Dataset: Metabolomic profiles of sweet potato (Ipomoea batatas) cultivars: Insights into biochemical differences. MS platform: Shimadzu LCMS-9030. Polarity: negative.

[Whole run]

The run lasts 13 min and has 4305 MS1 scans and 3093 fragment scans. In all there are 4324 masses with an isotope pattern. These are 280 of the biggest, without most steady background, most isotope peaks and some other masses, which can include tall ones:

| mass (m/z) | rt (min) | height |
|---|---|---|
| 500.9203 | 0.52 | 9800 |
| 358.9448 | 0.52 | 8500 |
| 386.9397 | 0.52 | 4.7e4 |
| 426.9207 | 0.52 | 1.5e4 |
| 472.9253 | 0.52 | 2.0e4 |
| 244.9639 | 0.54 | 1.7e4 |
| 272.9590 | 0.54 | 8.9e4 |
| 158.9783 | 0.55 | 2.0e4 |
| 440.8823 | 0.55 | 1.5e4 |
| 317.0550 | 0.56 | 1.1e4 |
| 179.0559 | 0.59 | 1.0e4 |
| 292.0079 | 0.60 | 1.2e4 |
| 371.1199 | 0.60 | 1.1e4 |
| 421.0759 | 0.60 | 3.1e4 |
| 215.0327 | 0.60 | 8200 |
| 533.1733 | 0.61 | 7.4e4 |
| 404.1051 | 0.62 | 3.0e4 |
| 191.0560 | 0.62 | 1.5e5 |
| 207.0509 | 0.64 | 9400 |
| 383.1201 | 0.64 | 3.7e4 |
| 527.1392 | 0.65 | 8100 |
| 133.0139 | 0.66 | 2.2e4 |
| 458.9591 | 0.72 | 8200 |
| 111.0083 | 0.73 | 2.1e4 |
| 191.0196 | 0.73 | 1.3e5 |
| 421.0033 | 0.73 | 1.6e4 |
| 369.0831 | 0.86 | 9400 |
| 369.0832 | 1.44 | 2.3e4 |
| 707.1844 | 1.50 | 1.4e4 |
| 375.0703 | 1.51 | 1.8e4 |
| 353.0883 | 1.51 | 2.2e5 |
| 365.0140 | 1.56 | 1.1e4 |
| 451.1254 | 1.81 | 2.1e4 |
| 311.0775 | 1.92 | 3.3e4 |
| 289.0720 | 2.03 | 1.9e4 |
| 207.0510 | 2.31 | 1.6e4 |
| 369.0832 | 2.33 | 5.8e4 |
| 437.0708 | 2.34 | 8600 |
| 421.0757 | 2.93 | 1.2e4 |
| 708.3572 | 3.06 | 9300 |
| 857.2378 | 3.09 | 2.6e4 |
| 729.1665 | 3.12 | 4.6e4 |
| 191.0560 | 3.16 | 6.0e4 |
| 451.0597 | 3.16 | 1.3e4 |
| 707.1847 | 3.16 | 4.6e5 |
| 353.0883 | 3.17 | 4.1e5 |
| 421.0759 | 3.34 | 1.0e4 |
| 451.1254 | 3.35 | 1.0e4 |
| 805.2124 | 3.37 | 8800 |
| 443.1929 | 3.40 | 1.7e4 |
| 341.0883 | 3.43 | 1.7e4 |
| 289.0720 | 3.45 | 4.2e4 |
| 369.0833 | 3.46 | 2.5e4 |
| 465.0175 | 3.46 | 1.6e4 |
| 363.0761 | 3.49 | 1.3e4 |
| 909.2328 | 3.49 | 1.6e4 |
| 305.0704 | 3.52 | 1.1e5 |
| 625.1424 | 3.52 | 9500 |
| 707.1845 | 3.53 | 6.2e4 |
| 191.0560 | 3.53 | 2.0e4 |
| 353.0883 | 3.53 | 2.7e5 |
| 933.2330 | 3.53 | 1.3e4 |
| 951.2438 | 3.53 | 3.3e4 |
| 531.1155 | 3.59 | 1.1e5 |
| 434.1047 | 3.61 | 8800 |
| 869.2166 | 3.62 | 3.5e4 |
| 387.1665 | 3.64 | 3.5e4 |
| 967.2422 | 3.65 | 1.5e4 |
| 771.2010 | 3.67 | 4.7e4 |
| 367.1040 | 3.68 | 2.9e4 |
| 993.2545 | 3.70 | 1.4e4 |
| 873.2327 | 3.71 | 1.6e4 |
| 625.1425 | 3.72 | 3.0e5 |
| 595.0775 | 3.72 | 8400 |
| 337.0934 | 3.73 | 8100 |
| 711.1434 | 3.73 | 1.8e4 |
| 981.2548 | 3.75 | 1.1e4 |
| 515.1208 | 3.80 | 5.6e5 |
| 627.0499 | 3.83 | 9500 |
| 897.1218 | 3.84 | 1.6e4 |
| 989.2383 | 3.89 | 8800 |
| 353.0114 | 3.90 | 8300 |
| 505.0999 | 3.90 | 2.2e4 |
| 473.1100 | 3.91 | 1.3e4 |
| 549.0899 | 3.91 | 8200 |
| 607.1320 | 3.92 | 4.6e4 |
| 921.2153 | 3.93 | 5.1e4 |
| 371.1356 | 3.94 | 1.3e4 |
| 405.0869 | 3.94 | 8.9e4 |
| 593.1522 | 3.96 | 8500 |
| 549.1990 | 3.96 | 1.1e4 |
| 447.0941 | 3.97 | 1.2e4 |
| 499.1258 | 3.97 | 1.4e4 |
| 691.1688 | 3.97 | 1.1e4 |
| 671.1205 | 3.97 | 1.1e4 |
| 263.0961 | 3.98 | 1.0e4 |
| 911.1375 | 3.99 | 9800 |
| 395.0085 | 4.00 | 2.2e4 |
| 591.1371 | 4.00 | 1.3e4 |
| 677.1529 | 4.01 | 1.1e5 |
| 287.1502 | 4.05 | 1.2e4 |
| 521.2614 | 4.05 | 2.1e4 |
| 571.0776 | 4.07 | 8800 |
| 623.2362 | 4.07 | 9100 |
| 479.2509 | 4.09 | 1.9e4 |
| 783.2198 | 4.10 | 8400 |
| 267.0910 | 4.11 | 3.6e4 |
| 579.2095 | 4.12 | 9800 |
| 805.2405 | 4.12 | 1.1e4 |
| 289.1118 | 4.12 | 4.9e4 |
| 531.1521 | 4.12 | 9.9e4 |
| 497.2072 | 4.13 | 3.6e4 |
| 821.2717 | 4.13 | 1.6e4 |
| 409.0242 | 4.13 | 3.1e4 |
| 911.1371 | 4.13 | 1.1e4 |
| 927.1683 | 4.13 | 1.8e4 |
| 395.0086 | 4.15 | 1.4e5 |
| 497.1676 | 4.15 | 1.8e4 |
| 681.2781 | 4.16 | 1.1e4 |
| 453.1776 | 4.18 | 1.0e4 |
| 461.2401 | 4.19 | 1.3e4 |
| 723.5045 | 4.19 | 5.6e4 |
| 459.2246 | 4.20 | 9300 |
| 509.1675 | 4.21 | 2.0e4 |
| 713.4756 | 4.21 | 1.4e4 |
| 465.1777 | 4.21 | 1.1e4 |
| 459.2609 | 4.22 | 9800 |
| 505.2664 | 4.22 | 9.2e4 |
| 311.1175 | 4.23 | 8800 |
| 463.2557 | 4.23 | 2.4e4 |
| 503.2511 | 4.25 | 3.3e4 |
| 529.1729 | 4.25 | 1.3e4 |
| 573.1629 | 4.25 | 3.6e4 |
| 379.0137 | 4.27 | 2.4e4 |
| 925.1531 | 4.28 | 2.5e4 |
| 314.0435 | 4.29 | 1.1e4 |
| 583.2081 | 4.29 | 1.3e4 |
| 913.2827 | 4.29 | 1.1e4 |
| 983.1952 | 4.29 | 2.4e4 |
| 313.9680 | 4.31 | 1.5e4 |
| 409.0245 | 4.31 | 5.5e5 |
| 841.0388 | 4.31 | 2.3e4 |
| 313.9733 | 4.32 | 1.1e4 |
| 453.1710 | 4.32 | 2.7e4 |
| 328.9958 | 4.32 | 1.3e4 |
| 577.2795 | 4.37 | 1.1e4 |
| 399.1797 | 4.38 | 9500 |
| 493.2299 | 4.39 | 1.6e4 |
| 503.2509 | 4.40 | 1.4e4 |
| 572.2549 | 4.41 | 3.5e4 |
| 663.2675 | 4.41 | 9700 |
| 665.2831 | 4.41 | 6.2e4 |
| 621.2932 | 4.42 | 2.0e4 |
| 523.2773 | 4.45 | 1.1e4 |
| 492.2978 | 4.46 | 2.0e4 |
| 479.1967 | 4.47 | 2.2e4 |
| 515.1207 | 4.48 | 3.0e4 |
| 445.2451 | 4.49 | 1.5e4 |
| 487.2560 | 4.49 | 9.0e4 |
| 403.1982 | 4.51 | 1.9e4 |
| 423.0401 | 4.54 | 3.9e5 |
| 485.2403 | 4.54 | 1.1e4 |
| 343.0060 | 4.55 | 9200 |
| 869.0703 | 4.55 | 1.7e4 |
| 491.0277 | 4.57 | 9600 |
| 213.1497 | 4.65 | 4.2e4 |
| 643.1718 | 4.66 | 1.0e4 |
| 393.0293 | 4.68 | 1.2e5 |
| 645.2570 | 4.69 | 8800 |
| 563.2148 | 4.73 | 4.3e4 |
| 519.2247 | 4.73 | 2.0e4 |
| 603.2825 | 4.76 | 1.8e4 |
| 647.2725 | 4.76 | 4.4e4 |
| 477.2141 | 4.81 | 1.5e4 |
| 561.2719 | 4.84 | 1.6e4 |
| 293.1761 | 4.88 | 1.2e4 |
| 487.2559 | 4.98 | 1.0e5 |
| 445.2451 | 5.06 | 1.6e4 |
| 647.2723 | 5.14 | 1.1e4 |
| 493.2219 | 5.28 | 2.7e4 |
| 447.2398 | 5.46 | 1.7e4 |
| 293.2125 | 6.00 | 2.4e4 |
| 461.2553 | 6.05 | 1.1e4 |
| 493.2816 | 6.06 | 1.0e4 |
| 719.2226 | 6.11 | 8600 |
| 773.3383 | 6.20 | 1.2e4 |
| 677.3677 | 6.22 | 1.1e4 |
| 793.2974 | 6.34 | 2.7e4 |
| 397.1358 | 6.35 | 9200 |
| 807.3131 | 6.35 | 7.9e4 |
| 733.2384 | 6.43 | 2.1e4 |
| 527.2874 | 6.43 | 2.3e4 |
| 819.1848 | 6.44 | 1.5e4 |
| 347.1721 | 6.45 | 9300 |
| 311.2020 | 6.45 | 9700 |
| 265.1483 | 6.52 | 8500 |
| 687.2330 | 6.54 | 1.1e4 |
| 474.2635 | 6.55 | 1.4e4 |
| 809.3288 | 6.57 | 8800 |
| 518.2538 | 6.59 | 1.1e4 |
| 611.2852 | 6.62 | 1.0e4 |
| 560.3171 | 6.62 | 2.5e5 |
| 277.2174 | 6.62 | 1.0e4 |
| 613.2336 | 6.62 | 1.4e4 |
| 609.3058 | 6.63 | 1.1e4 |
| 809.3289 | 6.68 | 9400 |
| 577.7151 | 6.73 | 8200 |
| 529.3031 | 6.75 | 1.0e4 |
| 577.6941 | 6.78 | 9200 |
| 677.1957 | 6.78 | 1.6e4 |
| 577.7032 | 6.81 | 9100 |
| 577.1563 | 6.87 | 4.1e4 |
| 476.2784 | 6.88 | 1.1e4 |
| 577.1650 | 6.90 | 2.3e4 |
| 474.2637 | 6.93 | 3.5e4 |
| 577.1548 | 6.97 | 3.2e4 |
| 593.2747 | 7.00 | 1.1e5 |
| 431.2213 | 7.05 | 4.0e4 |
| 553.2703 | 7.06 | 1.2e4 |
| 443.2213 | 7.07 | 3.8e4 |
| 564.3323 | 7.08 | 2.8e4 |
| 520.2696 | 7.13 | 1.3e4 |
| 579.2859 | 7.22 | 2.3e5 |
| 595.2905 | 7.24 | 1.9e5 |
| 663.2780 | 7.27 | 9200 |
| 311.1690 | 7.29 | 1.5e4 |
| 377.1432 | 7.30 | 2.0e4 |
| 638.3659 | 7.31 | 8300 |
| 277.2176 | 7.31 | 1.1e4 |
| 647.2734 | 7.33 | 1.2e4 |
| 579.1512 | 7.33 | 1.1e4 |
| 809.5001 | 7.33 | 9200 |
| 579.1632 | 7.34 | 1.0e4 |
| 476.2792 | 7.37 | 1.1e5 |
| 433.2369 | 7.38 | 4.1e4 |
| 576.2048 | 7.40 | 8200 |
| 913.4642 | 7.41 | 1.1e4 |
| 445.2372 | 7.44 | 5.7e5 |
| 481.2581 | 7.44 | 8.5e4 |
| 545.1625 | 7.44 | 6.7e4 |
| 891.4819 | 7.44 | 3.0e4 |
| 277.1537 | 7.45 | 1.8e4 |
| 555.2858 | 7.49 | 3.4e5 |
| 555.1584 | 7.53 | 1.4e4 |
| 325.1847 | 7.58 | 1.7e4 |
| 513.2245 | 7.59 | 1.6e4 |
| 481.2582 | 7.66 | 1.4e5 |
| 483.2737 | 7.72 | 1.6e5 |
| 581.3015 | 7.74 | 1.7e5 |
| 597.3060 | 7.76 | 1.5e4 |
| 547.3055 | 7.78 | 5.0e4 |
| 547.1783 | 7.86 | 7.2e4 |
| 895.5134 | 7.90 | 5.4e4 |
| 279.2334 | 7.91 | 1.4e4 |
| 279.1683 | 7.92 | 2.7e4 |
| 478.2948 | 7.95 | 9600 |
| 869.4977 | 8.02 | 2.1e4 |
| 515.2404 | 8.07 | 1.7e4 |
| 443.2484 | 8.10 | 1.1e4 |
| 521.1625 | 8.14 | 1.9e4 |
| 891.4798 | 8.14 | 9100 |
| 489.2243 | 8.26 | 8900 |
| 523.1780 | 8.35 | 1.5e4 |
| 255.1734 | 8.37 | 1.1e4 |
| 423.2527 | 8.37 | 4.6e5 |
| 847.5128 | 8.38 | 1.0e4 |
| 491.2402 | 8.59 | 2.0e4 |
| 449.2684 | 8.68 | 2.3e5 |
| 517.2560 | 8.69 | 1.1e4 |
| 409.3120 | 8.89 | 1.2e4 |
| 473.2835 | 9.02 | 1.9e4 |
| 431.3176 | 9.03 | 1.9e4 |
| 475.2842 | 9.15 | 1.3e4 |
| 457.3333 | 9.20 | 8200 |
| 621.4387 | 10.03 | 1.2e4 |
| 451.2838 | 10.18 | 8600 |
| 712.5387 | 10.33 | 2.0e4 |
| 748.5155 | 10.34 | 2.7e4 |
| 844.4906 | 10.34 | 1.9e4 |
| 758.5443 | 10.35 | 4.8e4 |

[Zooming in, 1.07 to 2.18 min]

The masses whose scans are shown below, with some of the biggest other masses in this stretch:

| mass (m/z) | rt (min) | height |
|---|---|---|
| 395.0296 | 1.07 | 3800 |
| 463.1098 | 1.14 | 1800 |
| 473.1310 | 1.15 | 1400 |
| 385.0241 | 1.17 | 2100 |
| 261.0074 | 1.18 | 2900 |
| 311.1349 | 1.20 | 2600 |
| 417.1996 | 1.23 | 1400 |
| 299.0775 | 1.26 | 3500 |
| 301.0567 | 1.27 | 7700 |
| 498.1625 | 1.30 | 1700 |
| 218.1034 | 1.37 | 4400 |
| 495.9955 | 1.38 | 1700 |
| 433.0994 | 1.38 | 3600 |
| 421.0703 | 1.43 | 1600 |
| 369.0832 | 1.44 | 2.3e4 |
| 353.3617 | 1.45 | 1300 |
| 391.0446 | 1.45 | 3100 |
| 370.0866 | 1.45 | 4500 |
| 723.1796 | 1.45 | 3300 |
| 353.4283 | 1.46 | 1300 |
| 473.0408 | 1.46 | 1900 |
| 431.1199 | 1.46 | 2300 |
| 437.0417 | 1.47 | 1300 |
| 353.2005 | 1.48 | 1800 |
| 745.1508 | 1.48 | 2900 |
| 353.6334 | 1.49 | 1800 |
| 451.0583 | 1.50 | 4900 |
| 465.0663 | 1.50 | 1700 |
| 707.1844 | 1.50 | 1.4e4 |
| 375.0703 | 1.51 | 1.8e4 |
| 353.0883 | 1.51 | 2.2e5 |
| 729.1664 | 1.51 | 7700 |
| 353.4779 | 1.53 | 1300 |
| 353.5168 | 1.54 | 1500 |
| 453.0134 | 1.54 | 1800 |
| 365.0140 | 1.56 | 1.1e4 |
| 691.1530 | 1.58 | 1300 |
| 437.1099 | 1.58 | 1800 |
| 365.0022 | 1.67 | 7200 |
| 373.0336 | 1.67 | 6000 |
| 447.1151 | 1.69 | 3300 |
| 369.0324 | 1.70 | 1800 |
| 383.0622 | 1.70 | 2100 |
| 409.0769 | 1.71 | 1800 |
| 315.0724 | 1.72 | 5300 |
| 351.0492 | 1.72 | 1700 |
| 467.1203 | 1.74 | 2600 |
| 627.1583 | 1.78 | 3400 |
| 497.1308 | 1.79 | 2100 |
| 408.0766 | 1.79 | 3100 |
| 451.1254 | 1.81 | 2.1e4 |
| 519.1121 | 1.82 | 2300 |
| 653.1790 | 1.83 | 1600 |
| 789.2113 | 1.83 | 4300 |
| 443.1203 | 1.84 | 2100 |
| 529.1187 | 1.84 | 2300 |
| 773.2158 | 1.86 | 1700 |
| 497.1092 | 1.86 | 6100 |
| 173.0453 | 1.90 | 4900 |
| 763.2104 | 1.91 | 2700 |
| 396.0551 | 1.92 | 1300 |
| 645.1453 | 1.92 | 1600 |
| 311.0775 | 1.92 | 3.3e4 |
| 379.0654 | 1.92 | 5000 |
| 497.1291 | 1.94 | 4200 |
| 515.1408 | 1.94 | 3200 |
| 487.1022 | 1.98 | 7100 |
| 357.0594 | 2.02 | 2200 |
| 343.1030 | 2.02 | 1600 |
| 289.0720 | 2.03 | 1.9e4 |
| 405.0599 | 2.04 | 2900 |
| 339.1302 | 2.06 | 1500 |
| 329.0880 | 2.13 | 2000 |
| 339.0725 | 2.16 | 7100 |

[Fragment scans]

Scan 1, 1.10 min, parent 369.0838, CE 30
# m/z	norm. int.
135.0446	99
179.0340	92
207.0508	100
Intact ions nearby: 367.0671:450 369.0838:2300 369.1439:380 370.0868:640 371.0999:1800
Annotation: C16H17O10-; most likely C16H18O10 as [M-H]-. No structure assigned. Confidence 0.83.
Ranked candidates for C16H18O10 [M-H]-: 0.21 O=C(C=Cc1ccc(O)c(O)c1)OC1CC(O)(C(=O)O)C(O)C(O)C1O; 0.09 O=C(C=Cc1ccc(O)c(O)c1)OC1C(O)C(O)CC(O)(C(=O)O)C1O (in silico); 0.70 other
Peak assignments: 207.0508 C7H11O7-; 179.0340 C9H7O4-; 135.0446 C8H7O2-

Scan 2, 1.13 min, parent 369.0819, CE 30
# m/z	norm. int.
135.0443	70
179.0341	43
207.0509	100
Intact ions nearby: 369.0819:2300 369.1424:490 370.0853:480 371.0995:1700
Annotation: C16H17O10-; most likely C16H18O10 as [M-H]-. No structure assigned. Confidence 0.83.
Ranked candidates for C16H18O10 [M-H]-: 0.21 O=C(C=Cc1ccc(O)c(O)c1)OC1CC(O)(C(=O)O)C(O)C(O)C1O; 0.09 O=C(C=Cc1ccc(O)c(O)c1)OC1C(O)C(O)CC(O)(C(=O)O)C1O (in silico); 0.70 other
Peak assignments: 207.0509 C7H11O7-; 179.0341 C9H7O4-; 135.0443 C8H7O2-

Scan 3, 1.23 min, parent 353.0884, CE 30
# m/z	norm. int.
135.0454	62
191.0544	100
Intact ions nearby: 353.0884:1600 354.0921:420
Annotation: The ion is C16H17O9-. This scan alone may not settle the call.

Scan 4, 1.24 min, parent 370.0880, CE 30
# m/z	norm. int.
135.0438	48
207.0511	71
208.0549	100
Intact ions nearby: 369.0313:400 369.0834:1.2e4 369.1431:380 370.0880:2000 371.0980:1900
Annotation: Best ion formula, uncertain: C16H17O10-. What was isolated is the M+1 isotope of that ion.

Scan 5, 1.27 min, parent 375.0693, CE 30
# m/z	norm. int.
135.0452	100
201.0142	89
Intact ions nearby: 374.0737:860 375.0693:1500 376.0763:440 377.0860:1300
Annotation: Comes out with scan 3, and together they fit one molecule, C16H18O9, as [M-H]- there and [M+Na-2H]- here. [M+Na-2H]- of C16H18O9; a weak lead is Chlorogenic Acid, O=C(C=Cc1ccc(O)c(O)c1)OC1CC(O)(C(=O)O)CC(O)C1O or something close to it. This ion alone may not settle the call. Confidence 0.69.
Peak assignments: 135.0452 C8H7O2-

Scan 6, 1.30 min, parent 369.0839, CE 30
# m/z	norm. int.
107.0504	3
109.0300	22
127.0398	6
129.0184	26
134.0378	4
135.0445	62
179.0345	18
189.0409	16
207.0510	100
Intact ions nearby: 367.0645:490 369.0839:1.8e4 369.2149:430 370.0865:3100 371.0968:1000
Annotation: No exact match. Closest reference: Chlorogenic Acid, O=C(C=Cc1ccc(O)c(O)c1)OC1CC(O)(C(=O)O)CC(O)C1O ([M-H]- 353.0878), shifted by +15.9949 (+O). 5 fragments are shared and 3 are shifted. That gives C16H18O10 ([M-H]-). Reads as an extra oxygen (hydroxylated or oxidized form). The scaffold is a hypothesis.
Peak assignments: 207.0510 C7H11O7-; 189.0409 C7H9O6-; 179.0345 C9H7O4-; 135.0445 C8H7O2-; 127.0398 C6H7O3-; 109.0300 C6H5O2-; 107.0504 C7H7O-

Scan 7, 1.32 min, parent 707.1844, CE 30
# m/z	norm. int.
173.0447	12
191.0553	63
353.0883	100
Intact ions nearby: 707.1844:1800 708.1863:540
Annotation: Comes out with scan 5, and the two masses fit one molecule, C16H18O9, as [M+Na-2H]- there and [2M-H]- here. So this ion is probably C32H35O18-.
Peak assignments: 353.0883 C16H17O9-; 191.0553 C7H11O6-; 173.0447 C7H9O5-

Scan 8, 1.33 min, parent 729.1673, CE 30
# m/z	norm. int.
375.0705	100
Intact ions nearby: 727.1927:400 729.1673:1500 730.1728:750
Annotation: Elutes with scan 5, and together they fit one molecule, C16H18O9, as [M+Na-2H]- there and [2M+Na-2H]- here. That would make the ion C32H34NaO18-.

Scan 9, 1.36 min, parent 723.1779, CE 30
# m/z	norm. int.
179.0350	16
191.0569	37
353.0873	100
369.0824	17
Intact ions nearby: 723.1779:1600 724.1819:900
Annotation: Best ion formula, uncertain: C32H35O19-. Confidence 0.64. Class: Organooxygen compounds.
Peak assignments: 369.0824 C16H17O10-; 353.0873 C16H17O9-; 179.0350 C9H7O4-

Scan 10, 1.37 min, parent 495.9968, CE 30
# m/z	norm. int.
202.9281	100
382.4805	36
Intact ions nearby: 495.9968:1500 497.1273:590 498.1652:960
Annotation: Likely inorganic or metal-containing ion. This scan alone may not settle the call. Confidence 0.78.

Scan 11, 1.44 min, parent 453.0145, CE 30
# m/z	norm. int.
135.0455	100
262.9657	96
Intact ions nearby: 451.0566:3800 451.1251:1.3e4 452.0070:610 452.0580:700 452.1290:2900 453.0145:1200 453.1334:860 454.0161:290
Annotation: Likely inorganic or metal-containing ion. This scan alone may not settle the call. Confidence 0.78.

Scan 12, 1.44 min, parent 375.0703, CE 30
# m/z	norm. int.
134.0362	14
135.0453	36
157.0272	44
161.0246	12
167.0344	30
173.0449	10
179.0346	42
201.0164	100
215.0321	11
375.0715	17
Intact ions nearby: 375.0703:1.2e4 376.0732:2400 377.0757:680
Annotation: This mass peaks at the same time as that of scan 3, and together they fit one molecule, C16H18O9, as [M-H]- there and [M+Na-2H]- here. Likely Chlorogenic Acid, O=C(C=Cc1ccc(O)c(O)c1)OC1CC(O)(C(=O)O)CC(O)C1O (C16H18O9, [M+Na-2H]-). Confidence 0.80. Class: Cinnamic acids and derivatives. This ion alone may not settle the call.
Peak assignments: 375.0715 C16H16NaO9- (precursor); 215.0321 C10H8NaO4-; 201.0164 C9H6NaO4-; 179.0346 C9H7O4- caffeate; 173.0449 C7H9O5- (*C1CC(O)(C(=O)O)CC(O)C1O); 167.0344 C8H7O4-; 161.0246 C9H5O3- (*C(=O)C=Cc1ccc(O)c(O)c1); 157.0272 C8H6NaO2-; 135.0453 C8H7O2- (*C=Cc1ccc(O)c(O)c1); 134.0362 C8H6O2-•

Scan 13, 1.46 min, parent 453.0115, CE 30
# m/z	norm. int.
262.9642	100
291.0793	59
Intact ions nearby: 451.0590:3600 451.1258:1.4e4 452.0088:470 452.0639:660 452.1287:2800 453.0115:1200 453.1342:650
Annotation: Likely inorganic or metal-containing ion. This scan alone may not settle the call. Confidence 0.78.

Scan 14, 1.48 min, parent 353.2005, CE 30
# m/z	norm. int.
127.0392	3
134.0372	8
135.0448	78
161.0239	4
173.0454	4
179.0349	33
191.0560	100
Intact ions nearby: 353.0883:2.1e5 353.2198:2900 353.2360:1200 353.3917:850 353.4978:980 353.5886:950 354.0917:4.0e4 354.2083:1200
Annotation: Candidate ion formulas, none certain: C16H33O6S- 0.84. Top candidate: [M-H]- of C16H34O6S. Assuming C16H33O6S-: fragments: 191.0560 C7H11O6-, 135.0448 C8H7O2-. The spectrum may be mixed.

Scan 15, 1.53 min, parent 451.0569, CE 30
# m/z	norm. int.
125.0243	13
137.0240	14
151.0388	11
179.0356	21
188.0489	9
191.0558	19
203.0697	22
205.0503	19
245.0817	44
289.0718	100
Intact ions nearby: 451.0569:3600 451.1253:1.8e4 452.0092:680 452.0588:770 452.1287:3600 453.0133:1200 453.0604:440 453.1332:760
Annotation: Fragments with one fitting formula: 125.0243 C6H5O3-. Candidate ion formulas, none certain: C17H15N4O9S- 0.38. The spectrum may be mixed.

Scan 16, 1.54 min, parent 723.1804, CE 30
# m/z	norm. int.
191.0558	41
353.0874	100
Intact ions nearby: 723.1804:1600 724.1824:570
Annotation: Best ion formula, uncertain: C32H35O19-. Confidence 0.64. Class: Organooxygen compounds.
Peak assignments: 353.0874 C16H17O9-; 191.0558 C7H11O6-

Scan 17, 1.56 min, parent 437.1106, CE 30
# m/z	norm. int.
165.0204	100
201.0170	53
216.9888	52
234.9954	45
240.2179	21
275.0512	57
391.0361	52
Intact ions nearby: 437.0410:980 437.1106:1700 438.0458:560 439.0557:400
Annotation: No confident match or formula.

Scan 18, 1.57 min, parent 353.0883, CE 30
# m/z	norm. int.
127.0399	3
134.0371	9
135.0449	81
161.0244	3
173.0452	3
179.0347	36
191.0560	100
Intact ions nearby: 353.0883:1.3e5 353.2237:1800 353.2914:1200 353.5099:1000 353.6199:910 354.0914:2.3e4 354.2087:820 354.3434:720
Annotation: Comes out with scan 12, and the two masses fit one molecule, C16H18O9, as [M+Na-2H]- there and [M-H]- here. Chlorogenic Acid, C16H18O9, [M-H]-, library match (level 2). SMILES O=C(C=Cc1ccc(O)c(O)c1)OC1CC(O)(C(=O)O)CC(O)C1O. Belongs to Organooxygen compounds.
Peak assignments: 191.0560 C7H11O6- quinate; 179.0347 C9H7O4- caffeate; 173.0452 C7H9O5- (*C1CC(O)(C(=O)O)CC(O)C1O); 161.0244 C9H5O3- (*C(=O)C=Cc1ccc(O)c(O)c1); 135.0449 C8H7O2- (*C=Cc1ccc(O)c(O)c1); 127.0399 C6H7O3-

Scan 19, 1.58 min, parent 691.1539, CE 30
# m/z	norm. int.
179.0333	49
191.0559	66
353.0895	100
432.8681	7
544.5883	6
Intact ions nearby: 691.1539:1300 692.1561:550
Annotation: Best ion formula, uncertain: C31H31O18-. This scan alone may not settle the call.

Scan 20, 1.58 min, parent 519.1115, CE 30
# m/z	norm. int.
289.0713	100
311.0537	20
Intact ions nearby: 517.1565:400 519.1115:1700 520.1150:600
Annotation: Best ion formula, uncertain: C22H24NaO13-. This ion alone may not settle the call. Confidence 0.72.
Peak assignments: 311.0537 C15H12NaO6-; 289.0713 C15H13O6-

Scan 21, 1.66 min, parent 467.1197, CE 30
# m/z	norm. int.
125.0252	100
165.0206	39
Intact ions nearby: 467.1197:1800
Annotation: The ion is C21H23O12-. This scan alone may not settle the call. Confidence 0.97.
Peak assignments: 125.0252 C6H5O3-

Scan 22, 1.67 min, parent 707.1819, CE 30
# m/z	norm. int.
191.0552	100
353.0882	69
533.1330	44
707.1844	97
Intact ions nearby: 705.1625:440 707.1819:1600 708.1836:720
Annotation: This mass peaks at the same time as that of scan 12, and the two masses fit one molecule, C16H18O9, as [M+Na-2H]- there and [2M-H]- here. So this ion is probably C32H35O18-.
Peak assignments: 707.1844 C32H35O18- (precursor); 353.0882 C16H17O9-; 191.0552 C7H11O6-

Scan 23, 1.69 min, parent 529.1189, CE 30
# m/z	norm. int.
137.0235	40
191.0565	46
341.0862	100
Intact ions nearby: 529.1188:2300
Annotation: Best ion formula, uncertain: C20H26NaO15-. This ion alone may not settle the call. Confidence 0.57.
Peak assignments: 191.0565 C7H11O6-; 137.0235 C7H5O3-

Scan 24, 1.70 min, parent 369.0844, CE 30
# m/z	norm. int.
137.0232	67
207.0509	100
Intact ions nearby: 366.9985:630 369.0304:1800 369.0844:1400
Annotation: C16H17O10-; most likely C16H18O10 as [M-H]-. No structure assigned. This scan alone may not settle the call. Confidence 0.82. The spectrum may be mixed.
Ranked candidates for C16H18O10 [M-H]-: 0.22 O=C(C=Cc1ccc(O)c(O)c1)OC1CC(O)(C(=O)O)C(O)C(O)C1O; 0.05 O=C(C=Cc1ccc(O)c(O)c1)OC1(O)CC(O)(C(=O)O)CC(O)C1O; 0.03 O=C(C=Cc1ccc(O)c(O)c1)OC1(C(=O)O)CC(O)C(O)C(O)C1O (in silico); 0.70 other
Peak assignments: 207.0509 C7H11O7-; 137.0232 C7H5O3-

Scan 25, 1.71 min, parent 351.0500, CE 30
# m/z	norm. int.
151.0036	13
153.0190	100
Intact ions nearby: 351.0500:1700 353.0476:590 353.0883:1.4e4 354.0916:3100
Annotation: C13H16ClO9-; most likely C13H16O9 as [M+Cl]-. No structure assigned. This ion alone may not settle the call. Confidence 0.81.
Peak assignments: 153.0190 C7H5O4-

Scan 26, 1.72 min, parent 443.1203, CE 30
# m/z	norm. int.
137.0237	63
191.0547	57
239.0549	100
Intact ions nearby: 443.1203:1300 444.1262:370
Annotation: Best ion formula, uncertain: C19H23O12-. Confidence 0.59.
Peak assignments: 239.0549 C11H11O6-; 137.0237 C7H5O3-

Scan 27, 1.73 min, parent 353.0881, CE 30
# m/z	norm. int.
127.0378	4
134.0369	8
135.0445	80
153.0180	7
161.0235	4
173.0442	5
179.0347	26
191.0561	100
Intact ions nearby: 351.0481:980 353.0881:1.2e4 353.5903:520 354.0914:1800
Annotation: This mass peaks at the same time as that of scan 12, and together they fit one molecule, C16H18O9, as [M+Na-2H]- there and [M-H]- here. [M-H]- of Chlorogenic Acid (C16H18O9); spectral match. O=C(C=Cc1ccc(O)c(O)c1)OC1CC(O)(C(=O)O)CC(O)C1O The isomer Cryptochlorogenic acid (O=C(C=Cc1ccc(O)c(O)c1)OC1C(O)CC(O)(C(=O)O)CC1O) fits about as well. Class: Organic oxygen compounds / Organooxygen compounds.
Peak assignments: 191.0561 C7H11O6-; 179.0347 C9H7O4-; 161.0235 C9H5O3-; 135.0445 C8H7O2-

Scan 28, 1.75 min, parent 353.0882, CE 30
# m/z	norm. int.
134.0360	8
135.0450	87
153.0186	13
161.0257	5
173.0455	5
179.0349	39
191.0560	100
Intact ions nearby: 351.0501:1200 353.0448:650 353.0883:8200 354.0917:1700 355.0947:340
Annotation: This mass peaks at the same time as that of scan 12, and together they fit one molecule, C16H18O9, as [M+Na-2H]- there and [M-H]- here. Level 2: Chlorogenic Acid | C16H18O9 | [M-H]- | O=C(C=Cc1ccc(O)c(O)c1)OC1CC(O)(C(=O)O)CC(O)C1O Alternative with the same formula: Cryptochlorogenic acid (O=C(C=Cc1ccc(O)c(O)c1)OC1C(O)CC(O)(C(=O)O)CC1O). Class: Organic oxygen compounds / Organooxygen compounds.
Peak assignments: 191.0560 C7H11O6-; 179.0349 C9H7O4-; 173.0455 C7H9O5-; 135.0450 C8H7O2-

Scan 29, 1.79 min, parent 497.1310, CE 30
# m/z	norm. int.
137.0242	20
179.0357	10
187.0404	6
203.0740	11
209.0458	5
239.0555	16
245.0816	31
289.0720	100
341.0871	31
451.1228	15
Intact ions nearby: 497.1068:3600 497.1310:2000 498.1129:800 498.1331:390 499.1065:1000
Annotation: The ion is C22H25O13-. Confidence 1.00. Class: Flavonoids.
Peak assignments: 451.1228 C21H23O11-; 341.0871 C15H17O9-; 289.0720 C15H13O6-; 245.0816 C14H13O4-; 239.0555 C11H11O6-; 209.0458 C10H9O5-; 187.0404 C11H7O3-; 137.0242 C7H5O3-

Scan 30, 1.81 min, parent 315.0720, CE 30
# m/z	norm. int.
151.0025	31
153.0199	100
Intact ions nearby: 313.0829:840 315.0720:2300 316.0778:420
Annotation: Comes out with scan 25, and together they fit one molecule, C13H16O9, as [M+Cl]- there and [M-H]- here. That would make the ion C13H15O9-.
Ranked candidates for C13H16O9 [M-H]-: 0.28 Protocatechuic acid 4-O-beta-glucoside, O=C(O)c1ccc(OC2OC(CO)C(O)C(O)C2O)c(O)c1; 0.15 Protocatechuic acid 3-glucoside, O=C(O)c1ccc(O)c(OC2OC(CO)C(O)C(O)C2O)c1; 0.11 Gentisoyl glucoside, O=C(OC1OC(CO)C(O)C(O)C1O)c1cc(O)ccc1O; 0.04 O=C(O)c1ccc(O)cc1OC1OC(CO)C(O)C(O)C1O; 0.42 other
Peak assignments: 153.0199 C7H5O4-

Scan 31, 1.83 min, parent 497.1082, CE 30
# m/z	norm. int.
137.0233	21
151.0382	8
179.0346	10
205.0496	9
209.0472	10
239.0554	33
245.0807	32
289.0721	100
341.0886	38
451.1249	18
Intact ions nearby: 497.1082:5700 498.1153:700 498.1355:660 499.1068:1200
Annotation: C19H26ClO13-; most likely C19H26O13 as [M+Cl]-. No structure assigned. This ion alone may not settle the call. Confidence 0.72.
Peak assignments: 341.0886 C15H17O9-; 245.0807 C14H13O4-; 239.0554 C11H11O6-; 205.0496 C11H9O4-; 179.0346 C9H7O4-; 137.0233 C7H5O3-

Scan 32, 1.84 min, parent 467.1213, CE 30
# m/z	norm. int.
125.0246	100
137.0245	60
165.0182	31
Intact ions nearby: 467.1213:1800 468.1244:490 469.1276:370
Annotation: Best ion formula, uncertain: C21H23O12-. Confidence 0.64.
Ranked candidates for C21H24O12 [M-H]-: 0.12 CC1OC(OC(C(=O)c2c(O)cc(O)cc2O)C(O)c2ccc(O)c(O)c2)C(O)C(O)C1O; 0.88 other
Peak assignments: 165.0182 C8H5O4-; 137.0245 C7H5O3-; 125.0246 C6H5O3-

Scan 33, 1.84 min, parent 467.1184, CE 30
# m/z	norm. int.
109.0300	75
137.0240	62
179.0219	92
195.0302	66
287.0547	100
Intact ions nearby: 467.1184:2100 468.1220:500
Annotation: The ion is C21H23O12-. This scan alone may not settle the call. Confidence 0.94.
Peak assignments: 287.0547 C15H11O6-; 195.0302 C9H7O5-; 137.0240 C7H5O3-; 109.0300 C6H5O2-

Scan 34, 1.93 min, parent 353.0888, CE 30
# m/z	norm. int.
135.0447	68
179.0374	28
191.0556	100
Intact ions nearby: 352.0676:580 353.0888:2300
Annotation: This mass peaks at the same time as that of scan 12, and together they fit one molecule, C16H18O9, as [M+Na-2H]- there and [M-H]- here. Likely Chlorogenic Acid, O=C(C=Cc1ccc(O)c(O)c1)OC1CC(O)(C(=O)O)CC(O)C1O (C16H18O9, [M-H]-). Confidence 0.86. Class: Cinnamic acids and derivatives.
Ranked candidates for C16H18O9 [M-H]-: 0.86 Chlorogenic Acid, O=C(C=Cc1ccc(O)c(O)c1)OC1CC(O)(C(=O)O)CC(O)C1O; 0.04 Cryptochlorogenic acid, O=C(C=Cc1ccc(O)c(O)c1)OC1C(O)CC(O)(C(=O)O)CC1O; 0.10 other
Peak assignments: 191.0556 C7H11O6- quinate; 135.0447 C8H7O2- (*C=Cc1ccc(O)c(O)c1)

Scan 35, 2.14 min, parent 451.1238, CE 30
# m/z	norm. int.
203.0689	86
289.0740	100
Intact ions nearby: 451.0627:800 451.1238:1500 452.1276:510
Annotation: The ion is C21H23O11-. This scan alone may not settle the call.

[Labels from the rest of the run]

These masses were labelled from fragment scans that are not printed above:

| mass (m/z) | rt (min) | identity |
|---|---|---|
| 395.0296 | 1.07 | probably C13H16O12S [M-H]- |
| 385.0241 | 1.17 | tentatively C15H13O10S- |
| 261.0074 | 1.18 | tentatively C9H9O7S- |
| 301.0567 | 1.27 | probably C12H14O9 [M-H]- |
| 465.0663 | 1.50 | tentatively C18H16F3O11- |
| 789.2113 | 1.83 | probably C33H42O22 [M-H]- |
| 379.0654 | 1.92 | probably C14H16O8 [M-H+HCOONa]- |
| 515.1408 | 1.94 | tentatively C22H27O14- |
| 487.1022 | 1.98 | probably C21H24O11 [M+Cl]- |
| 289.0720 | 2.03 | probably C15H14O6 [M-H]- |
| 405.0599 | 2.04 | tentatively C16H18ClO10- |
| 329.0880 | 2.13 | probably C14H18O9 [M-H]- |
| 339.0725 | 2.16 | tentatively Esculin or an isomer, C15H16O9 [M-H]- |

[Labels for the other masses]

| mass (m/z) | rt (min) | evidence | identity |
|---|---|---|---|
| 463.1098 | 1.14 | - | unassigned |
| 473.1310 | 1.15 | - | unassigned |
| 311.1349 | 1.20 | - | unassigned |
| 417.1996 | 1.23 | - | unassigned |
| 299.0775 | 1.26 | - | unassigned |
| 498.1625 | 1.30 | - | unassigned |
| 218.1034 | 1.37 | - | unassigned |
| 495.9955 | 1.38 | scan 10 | probably an inorganic or metal-containing ion |
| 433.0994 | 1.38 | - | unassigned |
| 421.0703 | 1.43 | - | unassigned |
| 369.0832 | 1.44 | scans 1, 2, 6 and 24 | probably C16H18O10 [M-H]- |
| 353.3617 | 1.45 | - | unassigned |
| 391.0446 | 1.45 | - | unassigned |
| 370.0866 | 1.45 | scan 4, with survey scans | probably an isotope peak of 369.0832 |
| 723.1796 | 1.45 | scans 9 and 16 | tentatively C32H35O19- |
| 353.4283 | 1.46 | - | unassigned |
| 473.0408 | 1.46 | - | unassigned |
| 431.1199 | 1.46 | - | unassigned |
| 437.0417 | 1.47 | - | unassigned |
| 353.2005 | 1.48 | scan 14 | unassigned |
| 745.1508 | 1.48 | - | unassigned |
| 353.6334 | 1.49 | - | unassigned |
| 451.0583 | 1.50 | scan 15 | unassigned |
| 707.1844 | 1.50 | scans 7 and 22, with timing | probably [2M-H]- of the molecule that gives 353.0883 (putatively Chlorogenic Acid) |
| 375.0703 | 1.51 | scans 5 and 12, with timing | probably [M+Na-2H]- of the molecule that gives 353.0883 (putatively Chlorogenic Acid) |
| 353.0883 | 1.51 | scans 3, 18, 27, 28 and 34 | putatively Chlorogenic Acid, C16H18O9 [M-H]- |
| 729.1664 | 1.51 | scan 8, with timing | probably [2M+Na-2H]- of the molecule that gives 353.0883 (putatively Chlorogenic Acid) |
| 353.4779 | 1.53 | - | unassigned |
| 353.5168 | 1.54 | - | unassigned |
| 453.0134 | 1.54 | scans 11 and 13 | probably an inorganic or metal-containing ion |
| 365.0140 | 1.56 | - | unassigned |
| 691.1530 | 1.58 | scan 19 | tentatively C31H31O18- |
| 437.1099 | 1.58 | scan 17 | unassigned |
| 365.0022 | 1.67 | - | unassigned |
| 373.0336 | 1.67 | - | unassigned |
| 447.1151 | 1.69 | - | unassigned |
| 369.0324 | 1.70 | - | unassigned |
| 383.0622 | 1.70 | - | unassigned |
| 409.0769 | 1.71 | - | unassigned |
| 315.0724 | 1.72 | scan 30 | probably C13H16O9 [M-H]- |
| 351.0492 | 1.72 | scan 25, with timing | probably [M+Cl]- of the molecule that gives 315.0724 (C13H16O9) |
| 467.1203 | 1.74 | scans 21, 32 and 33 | probably C21H23O12- |
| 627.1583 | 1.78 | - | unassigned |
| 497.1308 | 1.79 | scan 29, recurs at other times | C22H25O13- (perhaps background, or a peak's tail) |
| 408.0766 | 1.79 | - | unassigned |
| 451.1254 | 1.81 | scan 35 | probably C21H23O11- |
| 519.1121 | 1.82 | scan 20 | tentatively C22H24NaO13- |
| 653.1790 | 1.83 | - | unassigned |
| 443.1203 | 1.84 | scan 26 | tentatively C19H23O12- |
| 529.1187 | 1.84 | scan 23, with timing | probably [M-H+HCOONa]- of the molecule that gives 497.1092 (C19H26O13) |
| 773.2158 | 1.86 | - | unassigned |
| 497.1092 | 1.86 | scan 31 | probably C19H26O13 [M+Cl]- |
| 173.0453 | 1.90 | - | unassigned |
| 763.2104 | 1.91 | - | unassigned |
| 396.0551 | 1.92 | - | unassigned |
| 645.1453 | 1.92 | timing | probably [2M+Na-2H]- of the molecule that gives 379.0654 (C14H16O8) |
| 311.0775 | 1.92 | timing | probably [M-H]- of the molecule that gives 379.0654 (C14H16O8) |
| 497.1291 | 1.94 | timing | probably [M+HCOO]- of the molecule that gives 487.1022 (C21H24O11) |
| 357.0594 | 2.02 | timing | probably [M-H+HCOONa]- of the molecule that gives 289.0720 (C15H14O6) |
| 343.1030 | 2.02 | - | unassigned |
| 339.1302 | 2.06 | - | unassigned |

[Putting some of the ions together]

- At 1.51 min, 4 masses probably come from one molecule, putatively Chlorogenic Acid (C16H18O9): 353.0883 [M-H]-, 375.0703 [M+Na-2H]-, 707.1844 [2M-H]- and 729.1664 [2M+Na-2H]-.
- At 1.72 min, 2 masses probably come from one molecule, C13H16O9: 315.0724 [M-H]- and 351.0492 [M+Cl]-.
- At 1.86 min, 2 masses probably come from one molecule, C19H26O13: 497.1092 [M+Cl]- and 529.1187 [M-H+HCOONa]-.
- At 1.92 min, 3 masses probably come from one molecule, C14H16O8: 379.0654 [M-H+HCOONa]-, 311.0775 [M-H]- and 645.1453 [2M+Na-2H]-.
- At 1.98 min, 2 masses probably come from one molecule, C21H24O11: 487.1022 [M+Cl]- and 497.1291 [M+HCOO]-.
- At 2.03 min, 2 masses probably come from one molecule, C15H14O6: 289.0720 [M-H]- and 357.0594 [M-H+HCOONa]-.